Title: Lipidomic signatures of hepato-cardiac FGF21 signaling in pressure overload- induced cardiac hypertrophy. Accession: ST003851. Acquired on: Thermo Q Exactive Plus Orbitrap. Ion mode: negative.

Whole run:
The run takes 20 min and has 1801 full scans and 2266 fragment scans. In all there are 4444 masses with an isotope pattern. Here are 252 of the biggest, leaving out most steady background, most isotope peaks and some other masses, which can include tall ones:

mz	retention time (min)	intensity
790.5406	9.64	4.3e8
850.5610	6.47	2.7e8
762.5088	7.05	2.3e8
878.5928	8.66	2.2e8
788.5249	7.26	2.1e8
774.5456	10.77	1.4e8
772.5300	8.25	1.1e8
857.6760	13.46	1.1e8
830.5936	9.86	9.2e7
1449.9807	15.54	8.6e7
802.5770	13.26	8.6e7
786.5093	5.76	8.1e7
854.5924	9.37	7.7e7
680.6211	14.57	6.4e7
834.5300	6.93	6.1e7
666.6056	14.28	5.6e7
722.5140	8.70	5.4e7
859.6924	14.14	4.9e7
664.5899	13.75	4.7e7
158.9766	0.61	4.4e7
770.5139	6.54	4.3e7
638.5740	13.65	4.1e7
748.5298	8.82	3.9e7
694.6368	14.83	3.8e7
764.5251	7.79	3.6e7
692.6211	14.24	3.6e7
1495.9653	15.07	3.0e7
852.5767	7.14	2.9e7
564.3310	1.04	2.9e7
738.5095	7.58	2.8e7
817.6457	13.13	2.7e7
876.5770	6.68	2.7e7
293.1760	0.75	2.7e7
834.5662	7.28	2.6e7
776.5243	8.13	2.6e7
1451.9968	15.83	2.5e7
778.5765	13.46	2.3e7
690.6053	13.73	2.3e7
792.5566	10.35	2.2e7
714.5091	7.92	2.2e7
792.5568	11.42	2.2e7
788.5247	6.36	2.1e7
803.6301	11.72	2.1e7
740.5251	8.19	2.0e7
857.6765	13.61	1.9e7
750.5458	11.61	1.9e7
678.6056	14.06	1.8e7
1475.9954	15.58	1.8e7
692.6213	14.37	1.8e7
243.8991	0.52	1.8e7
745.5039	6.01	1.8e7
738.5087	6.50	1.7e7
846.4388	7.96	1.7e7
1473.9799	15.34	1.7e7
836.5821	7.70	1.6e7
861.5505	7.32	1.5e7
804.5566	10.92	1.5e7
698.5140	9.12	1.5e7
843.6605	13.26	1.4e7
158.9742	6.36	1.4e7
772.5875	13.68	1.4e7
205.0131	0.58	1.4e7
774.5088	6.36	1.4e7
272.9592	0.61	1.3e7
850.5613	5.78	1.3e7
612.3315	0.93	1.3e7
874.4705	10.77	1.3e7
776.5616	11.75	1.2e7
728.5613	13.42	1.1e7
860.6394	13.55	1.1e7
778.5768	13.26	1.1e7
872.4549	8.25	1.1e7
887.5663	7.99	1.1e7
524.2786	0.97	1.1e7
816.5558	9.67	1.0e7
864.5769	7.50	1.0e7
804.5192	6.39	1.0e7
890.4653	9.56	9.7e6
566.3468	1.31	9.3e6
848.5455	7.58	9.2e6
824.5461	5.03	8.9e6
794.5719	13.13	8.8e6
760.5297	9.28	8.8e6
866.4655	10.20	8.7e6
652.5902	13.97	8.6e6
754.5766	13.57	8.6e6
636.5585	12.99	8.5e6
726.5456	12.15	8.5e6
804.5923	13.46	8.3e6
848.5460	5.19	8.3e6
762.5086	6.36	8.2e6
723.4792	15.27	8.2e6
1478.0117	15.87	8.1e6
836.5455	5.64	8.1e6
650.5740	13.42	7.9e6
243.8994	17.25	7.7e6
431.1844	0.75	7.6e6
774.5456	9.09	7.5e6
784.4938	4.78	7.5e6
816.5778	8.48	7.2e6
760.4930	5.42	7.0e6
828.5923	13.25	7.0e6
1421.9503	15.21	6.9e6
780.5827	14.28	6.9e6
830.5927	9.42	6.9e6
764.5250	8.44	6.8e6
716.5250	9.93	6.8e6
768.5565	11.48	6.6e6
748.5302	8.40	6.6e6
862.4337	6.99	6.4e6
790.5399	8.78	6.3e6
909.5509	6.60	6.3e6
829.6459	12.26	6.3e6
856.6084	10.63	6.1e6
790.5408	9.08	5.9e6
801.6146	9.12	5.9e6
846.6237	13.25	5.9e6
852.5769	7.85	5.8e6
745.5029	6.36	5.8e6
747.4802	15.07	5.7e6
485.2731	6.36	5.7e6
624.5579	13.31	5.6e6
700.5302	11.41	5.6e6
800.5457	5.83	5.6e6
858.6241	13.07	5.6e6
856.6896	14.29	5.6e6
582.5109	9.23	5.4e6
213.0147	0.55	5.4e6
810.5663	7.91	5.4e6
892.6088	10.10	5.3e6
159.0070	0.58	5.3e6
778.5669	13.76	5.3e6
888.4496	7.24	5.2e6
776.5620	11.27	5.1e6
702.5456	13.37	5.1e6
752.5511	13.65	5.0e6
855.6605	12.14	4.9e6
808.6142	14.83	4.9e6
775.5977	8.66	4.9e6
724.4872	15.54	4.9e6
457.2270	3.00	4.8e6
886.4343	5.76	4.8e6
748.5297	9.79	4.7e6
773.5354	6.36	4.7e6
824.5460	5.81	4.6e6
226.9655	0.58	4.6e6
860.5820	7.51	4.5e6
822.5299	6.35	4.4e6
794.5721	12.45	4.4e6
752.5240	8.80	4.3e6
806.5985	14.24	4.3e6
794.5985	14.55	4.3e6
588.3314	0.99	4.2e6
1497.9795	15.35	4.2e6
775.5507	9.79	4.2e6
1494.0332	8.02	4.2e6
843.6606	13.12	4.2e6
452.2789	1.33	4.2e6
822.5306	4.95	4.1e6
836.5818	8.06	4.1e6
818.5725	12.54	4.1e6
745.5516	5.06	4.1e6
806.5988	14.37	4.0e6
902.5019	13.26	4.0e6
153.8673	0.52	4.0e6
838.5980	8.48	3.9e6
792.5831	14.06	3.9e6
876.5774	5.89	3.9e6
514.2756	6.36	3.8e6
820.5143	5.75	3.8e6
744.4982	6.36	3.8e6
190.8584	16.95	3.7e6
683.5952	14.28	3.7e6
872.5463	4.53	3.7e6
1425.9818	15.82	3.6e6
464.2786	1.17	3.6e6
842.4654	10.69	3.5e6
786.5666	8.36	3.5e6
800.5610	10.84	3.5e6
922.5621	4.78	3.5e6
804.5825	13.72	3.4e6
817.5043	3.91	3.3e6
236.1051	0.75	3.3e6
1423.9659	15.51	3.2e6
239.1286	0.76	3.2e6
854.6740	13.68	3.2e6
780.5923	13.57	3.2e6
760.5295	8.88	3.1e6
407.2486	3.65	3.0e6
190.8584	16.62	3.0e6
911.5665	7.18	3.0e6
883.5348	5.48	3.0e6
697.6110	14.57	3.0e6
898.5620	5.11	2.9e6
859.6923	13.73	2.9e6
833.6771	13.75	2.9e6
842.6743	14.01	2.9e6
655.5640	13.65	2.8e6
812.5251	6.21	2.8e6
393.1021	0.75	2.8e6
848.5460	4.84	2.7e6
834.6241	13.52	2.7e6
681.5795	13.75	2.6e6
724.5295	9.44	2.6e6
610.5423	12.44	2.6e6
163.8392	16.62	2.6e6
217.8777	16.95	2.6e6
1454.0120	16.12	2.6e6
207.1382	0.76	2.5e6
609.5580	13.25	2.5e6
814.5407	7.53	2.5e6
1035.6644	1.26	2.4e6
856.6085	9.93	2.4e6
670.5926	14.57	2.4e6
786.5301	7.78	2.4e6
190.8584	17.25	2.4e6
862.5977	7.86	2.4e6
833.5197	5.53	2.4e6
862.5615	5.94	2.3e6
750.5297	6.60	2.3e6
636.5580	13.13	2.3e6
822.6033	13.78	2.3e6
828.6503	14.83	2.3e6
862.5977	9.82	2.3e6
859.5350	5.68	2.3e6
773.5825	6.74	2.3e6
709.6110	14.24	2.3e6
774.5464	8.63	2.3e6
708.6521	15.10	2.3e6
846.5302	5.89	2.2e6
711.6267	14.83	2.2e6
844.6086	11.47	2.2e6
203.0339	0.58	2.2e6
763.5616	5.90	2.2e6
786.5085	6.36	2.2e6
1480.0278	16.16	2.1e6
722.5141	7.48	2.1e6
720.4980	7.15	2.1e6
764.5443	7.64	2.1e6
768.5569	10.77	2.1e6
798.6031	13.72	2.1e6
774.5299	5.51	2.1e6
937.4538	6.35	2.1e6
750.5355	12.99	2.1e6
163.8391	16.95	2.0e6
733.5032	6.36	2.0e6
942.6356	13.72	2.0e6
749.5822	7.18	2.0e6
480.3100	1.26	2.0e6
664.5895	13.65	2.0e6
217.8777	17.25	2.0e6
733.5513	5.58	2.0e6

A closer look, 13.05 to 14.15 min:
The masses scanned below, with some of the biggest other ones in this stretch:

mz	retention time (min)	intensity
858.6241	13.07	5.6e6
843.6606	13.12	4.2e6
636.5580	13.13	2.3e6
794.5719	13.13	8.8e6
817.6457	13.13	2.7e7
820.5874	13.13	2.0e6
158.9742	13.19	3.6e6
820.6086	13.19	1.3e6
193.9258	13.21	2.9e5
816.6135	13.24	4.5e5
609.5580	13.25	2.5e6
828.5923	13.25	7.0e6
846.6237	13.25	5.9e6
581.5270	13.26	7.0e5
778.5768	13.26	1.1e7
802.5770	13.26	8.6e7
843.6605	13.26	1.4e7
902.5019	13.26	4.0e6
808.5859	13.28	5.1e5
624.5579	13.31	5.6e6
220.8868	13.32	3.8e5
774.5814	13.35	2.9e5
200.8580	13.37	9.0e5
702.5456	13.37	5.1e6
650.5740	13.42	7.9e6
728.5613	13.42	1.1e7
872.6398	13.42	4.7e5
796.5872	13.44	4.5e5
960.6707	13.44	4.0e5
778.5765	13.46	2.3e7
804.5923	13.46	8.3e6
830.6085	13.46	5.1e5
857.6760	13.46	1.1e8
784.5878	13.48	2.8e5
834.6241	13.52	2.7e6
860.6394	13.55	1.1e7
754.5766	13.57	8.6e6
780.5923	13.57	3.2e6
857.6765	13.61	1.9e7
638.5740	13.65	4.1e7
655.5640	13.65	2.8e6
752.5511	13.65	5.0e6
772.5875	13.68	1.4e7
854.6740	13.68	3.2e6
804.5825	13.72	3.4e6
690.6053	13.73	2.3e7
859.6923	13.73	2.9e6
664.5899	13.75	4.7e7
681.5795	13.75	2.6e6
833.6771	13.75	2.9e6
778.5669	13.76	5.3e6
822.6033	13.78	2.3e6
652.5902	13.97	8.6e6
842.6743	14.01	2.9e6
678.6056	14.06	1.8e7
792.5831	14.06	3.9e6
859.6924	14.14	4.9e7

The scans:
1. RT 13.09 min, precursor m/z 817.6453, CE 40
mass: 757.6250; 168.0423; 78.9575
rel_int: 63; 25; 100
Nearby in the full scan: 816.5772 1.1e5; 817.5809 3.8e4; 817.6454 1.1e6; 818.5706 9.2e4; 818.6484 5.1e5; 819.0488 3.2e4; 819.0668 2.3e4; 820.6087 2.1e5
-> [M+HCOO]- of SM 39:1;O2, C44H89N2O6P (rule-based lipid annotation). Sum composition; the individual chains are not resolved.
Assigned peaks:
168.0423: C4H11NO4P-

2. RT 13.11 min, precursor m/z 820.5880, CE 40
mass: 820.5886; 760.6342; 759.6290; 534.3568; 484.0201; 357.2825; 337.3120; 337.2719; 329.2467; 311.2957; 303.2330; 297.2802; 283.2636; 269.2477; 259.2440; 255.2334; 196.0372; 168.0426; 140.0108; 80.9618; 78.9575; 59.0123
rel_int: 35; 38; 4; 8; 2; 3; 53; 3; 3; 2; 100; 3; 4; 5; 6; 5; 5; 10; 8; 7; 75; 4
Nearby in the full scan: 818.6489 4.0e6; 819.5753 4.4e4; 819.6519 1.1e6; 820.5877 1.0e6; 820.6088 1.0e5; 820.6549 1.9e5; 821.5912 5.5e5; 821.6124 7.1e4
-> PE 20:4_22:1, C47H84NO8P, [M-H]-; phosphatidylethanolamine by its class-specific fragments.
Assigned peaks:
820.5886: precursor
534.3568: C27H53NO7P-
337.3120: C22H41O2-
303.2330: C20H31O2-
283.2636: C18H35O2-
269.2477: C17H33O2-
255.2334: C16H31O2-
196.0372: C5H11NO5P-
168.0426: C4H11NO4P-
140.0108: C2H7NO4P-

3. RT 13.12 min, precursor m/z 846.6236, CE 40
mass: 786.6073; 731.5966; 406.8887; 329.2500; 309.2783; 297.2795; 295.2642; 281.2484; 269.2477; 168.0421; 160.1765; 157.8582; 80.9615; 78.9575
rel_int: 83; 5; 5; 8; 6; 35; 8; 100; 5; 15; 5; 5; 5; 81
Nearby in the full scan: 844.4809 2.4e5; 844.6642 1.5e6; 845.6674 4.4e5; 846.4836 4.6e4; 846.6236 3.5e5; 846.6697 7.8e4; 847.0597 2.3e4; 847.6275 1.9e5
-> [M+HCOO]- of PC 37:1, C45H88NO8P.

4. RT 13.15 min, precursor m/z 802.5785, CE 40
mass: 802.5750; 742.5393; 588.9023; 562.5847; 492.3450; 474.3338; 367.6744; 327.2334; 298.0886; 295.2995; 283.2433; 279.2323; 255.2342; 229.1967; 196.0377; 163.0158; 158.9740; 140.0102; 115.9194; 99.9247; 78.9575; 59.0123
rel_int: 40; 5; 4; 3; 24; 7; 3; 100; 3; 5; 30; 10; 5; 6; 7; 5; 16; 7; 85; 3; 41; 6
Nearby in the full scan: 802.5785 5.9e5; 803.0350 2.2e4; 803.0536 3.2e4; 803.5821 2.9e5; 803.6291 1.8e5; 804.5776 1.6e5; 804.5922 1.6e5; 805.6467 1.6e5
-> C47H81NO7P-; most likely C47H82NO7P as [M-H]-. No structure assigned. Class: Glycerophospholipids.
Assigned peaks:
802.5750: precursor
492.3450: C25H51NO6P-
474.3338: C25H49NO5P-
327.2334: C22H31O2-
295.2995: C20H39O-
283.2433: C21H31-
279.2323: C18H31O2-
229.1967: C17H25-
196.0377: C5H11NO5P-
163.0158: C5H8O4P-

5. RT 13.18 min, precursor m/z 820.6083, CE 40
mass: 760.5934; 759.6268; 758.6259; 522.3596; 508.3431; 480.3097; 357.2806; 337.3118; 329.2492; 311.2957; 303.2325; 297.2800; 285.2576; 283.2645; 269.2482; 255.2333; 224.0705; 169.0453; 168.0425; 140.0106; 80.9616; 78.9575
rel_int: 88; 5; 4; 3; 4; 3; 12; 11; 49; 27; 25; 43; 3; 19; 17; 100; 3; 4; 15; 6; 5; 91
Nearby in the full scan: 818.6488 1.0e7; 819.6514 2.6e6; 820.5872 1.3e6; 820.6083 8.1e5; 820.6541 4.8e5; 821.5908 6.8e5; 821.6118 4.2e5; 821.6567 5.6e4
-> C44H87NO10P-; most likely C43H86NO8P as [M+HCOO]-. No structure assigned. Class: Glycerophospholipids.
Assigned peaks:
357.2806: C24H37O2-
337.3118: C22H41O2-
329.2492: C22H33O2-
311.2957: C20H39O2-
303.2325: C20H31O2-
297.2800: C19H37O2-
283.2645: C18H35O2-
269.2482: C17H33O2-
255.2333: C16H31O2-
168.0425: C4H11NO4P-

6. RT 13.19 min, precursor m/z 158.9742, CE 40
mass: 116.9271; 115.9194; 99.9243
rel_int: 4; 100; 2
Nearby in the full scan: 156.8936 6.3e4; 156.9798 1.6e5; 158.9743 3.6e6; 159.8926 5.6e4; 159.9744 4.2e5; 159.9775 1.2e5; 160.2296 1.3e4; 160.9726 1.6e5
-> Reads as inorganic or metal-containing ion.

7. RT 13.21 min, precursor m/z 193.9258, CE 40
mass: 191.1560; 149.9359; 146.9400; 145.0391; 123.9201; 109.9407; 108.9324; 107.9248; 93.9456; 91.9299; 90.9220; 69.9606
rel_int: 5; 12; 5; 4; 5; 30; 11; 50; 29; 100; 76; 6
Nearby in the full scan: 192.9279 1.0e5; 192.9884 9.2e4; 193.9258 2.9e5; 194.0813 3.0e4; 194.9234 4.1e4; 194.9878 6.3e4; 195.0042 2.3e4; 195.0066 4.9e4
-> Reads as inorganic or metal-containing ion.

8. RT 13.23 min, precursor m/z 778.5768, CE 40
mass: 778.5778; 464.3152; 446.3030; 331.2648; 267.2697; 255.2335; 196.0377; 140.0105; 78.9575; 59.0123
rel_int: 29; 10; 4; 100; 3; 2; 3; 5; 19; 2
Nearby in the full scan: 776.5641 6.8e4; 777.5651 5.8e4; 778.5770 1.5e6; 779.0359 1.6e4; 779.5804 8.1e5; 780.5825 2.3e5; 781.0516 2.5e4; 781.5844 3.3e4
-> A weak lead: PE O-40:5, C45H82NO7P, [M-H]-.
Assigned peaks:
778.5778: precursor
464.3152: C23H47NO6P-
331.2648: C22H35O2-

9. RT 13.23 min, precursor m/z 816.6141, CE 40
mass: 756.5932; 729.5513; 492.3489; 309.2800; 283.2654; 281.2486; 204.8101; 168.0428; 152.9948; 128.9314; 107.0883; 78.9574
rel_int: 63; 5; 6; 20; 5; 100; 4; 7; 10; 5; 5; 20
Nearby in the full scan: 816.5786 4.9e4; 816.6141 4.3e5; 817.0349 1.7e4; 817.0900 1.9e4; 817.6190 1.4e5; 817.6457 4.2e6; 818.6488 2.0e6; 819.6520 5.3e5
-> C45H87NO9P-; most likely C44H86NO7P as [M+HCOO]-. No structure assigned. Class: Glycerophospholipids.
Assigned peaks:
309.2800: C20H37O2-
281.2486: C18H33O2-
168.0428: C4H11NO4P-
152.9948: C3H6O5P-

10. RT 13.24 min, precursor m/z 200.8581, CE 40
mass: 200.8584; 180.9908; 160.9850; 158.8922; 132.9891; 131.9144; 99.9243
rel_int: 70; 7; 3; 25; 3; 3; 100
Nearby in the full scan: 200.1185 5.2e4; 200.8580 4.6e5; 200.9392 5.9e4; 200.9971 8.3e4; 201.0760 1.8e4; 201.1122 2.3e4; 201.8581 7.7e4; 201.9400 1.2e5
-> Reads as inorganic or metal-containing ion.

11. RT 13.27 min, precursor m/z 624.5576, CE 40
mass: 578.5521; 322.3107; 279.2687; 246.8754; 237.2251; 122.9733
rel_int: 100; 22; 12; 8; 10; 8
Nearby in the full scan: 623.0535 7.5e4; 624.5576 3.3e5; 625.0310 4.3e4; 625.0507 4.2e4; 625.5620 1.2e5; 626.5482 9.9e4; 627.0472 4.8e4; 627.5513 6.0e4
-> The ion is C38H74NO5-. Class: Sphingolipids.
Assigned peaks:
578.5521: C37H72NO3-
322.3107: C21H40NO-
279.2687: C19H35O-

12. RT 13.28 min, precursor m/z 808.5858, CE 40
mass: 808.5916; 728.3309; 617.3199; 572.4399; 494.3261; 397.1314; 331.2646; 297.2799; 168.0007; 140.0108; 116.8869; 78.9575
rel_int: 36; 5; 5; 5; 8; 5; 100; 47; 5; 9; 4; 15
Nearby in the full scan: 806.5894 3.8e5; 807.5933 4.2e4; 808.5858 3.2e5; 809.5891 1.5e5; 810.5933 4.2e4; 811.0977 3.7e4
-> [M-H]- of PE 19:0_22:4, C46H84NO8P (rule-based lipid annotation).
Assigned peaks:
808.5916: precursor
494.3261: C24H49NO7P-
331.2646: C22H35O2-
297.2799: C19H37O2-
140.0108: C2H7NO4P-

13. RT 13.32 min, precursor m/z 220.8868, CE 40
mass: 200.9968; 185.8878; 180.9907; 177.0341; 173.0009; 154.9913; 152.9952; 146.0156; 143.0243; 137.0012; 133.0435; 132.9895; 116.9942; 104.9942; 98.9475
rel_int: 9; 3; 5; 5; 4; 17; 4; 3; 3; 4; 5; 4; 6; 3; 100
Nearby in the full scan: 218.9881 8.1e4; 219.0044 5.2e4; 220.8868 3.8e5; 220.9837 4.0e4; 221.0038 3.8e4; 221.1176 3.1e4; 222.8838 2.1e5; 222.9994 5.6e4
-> Reads as inorganic or metal-containing ion.

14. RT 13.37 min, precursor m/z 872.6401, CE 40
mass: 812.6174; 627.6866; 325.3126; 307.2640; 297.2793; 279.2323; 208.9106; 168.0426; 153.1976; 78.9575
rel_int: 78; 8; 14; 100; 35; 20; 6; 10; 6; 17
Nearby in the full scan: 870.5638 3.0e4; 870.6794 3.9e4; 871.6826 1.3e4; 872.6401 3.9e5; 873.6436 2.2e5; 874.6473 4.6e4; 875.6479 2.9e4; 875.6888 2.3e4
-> PC 39:2, C47H90NO8P, [M+HCOO]-; phosphatidylcholine by its class-specific fragments.
Assigned peaks:
812.6174: C46H87NO8P-
307.2640: C20H35O2-
297.2793: C19H37O2-
279.2323: C18H31O2-
168.0426: C4H11NO4P-

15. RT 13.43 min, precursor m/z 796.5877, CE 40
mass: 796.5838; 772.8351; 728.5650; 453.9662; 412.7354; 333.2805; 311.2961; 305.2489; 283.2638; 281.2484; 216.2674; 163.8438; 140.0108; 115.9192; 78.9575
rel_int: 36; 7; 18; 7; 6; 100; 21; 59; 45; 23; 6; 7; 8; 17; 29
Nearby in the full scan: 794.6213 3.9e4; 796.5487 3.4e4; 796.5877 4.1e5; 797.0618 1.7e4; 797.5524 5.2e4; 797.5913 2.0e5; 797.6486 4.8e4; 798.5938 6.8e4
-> Lipid: PE 40:3 (C45H84NO8P, [M-H]-).
Assigned peaks:
796.5838: precursor
333.2805: C22H37O2-
311.2961: C20H39O2-
305.2489: C20H33O2-
283.2638: C18H35O2-
281.2484: C18H33O2-
140.0108: C2H7NO4P-

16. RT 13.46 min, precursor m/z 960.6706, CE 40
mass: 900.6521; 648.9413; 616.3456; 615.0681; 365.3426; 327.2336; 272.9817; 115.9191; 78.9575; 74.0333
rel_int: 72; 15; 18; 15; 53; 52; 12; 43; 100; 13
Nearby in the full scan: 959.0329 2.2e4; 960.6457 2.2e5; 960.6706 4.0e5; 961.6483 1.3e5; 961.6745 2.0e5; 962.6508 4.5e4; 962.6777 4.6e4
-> The fragments point to phosphatidylcholine: PC 22:6_24:1, C54H94NO8P, [M+HCOO]-. Chain lengths come from the fragments; sn-positions and double-bond positions are open.
Assigned peaks:
365.3426: C24H45O2-
327.2336: C22H31O2-

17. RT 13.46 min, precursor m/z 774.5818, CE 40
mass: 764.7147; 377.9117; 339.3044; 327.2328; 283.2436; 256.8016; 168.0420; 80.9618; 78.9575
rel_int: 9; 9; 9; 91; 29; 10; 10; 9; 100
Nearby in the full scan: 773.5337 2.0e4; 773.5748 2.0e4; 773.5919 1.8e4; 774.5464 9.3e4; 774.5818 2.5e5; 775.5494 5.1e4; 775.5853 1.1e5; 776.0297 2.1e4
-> Tentative composition C46H81NO6P-. This ion alone may not settle the call.
Assigned peaks:
339.3044: C25H39-
327.2328: C22H31O2-
283.2436: C21H31-
168.0420: C4H11NO4P-

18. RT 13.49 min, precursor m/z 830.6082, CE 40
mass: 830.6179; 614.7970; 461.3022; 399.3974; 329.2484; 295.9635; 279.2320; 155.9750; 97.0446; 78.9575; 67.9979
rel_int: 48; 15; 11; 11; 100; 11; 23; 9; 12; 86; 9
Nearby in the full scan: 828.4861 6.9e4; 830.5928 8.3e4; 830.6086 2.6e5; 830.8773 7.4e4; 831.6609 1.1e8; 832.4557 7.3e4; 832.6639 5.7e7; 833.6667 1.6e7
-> Probably PE O-44:7, C49H86NO7P, as [M-H]-.

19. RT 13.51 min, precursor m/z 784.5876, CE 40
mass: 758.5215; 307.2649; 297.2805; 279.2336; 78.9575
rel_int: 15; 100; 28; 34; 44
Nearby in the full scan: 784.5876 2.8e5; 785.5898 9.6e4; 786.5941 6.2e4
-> Tentative composition C44H83NO8P-.
Assigned peaks:
307.2649: C20H35O2-
297.2805: C19H37O2-
279.2336: C18H31O2-

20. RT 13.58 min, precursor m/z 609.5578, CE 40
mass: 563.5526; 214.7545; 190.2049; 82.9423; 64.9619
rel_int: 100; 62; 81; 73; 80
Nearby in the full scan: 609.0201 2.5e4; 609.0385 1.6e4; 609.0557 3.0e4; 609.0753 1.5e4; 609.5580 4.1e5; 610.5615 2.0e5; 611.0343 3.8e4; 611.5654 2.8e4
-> Tentative composition C37H73N2O4-. Much of the strong signal is not assigned to this ion.

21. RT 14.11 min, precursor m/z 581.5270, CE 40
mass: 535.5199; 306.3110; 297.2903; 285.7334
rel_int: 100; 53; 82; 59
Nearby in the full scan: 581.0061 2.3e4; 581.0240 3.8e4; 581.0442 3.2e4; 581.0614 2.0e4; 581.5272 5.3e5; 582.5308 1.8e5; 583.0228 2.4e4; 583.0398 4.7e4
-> The ion is C35H69N2O4-. Class: Fatty Acyls.
Assigned peaks:
535.5199: C34H67N2O2-
297.2903: C18H37N2O-

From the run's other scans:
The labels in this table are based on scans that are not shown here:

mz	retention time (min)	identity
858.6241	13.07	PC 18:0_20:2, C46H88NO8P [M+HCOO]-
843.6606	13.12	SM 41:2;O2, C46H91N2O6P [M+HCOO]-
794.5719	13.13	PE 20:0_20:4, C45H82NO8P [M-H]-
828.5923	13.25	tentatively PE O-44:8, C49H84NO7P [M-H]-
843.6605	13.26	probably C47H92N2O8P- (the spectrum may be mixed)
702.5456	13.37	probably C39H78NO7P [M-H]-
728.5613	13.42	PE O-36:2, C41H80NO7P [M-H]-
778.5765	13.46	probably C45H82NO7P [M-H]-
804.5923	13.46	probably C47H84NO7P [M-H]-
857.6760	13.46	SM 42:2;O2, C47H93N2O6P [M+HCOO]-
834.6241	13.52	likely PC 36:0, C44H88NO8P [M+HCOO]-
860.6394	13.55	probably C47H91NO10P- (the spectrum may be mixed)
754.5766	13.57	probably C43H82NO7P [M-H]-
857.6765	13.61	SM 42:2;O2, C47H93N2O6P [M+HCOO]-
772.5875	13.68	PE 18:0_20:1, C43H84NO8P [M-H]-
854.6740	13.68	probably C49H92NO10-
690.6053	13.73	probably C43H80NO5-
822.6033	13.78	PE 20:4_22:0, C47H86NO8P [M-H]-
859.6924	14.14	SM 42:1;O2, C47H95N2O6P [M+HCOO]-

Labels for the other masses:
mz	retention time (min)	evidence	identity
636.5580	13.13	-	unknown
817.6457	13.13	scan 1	SM 39:1;O2, C44H89N2O6P [M+HCOO]-
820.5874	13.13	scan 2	PE 20:4_22:1, C47H84NO8P [M-H]-
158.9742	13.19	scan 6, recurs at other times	probably an inorganic or metal-containing ion (perhaps background, or a peak's tail)
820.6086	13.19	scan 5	probably C43H86NO8P [M+HCOO]-
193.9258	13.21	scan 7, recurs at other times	probably an inorganic or metal-containing ion (perhaps background, or a peak's tail)
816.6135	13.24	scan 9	probably C44H86NO7P [M+HCOO]-
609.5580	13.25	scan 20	tentatively C37H73N2O4- (the spectrum may be mixed)
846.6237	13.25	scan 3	likely PC 37:1, C45H88NO8P [M+HCOO]-
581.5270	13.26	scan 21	C35H69N2O4-
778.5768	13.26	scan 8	tentatively PE O-40:5, C45H82NO7P [M-H]-
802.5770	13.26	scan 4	probably C47H82NO7P [M-H]-
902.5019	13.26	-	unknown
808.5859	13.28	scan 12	PE 19:0_22:4, C46H84NO8P [M-H]-
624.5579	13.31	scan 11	C38H74NO5-
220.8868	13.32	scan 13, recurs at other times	probably an inorganic or metal-containing ion (perhaps background, or a peak's tail)
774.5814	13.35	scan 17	tentatively C46H81NO6P-
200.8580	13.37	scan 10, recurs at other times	probably an inorganic or metal-containing ion (perhaps background, or a peak's tail)
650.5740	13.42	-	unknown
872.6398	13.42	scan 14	PC 39:2, C47H90NO8P [M+HCOO]-
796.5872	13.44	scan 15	PE 40:3, C45H84NO8P [M-H]-
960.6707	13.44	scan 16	PC 22:6_24:1, C54H94NO8P [M+HCOO]-
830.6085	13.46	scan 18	likely PE O-44:7, C49H86NO7P [M-H]-
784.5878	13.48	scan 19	tentatively C44H83NO8P-
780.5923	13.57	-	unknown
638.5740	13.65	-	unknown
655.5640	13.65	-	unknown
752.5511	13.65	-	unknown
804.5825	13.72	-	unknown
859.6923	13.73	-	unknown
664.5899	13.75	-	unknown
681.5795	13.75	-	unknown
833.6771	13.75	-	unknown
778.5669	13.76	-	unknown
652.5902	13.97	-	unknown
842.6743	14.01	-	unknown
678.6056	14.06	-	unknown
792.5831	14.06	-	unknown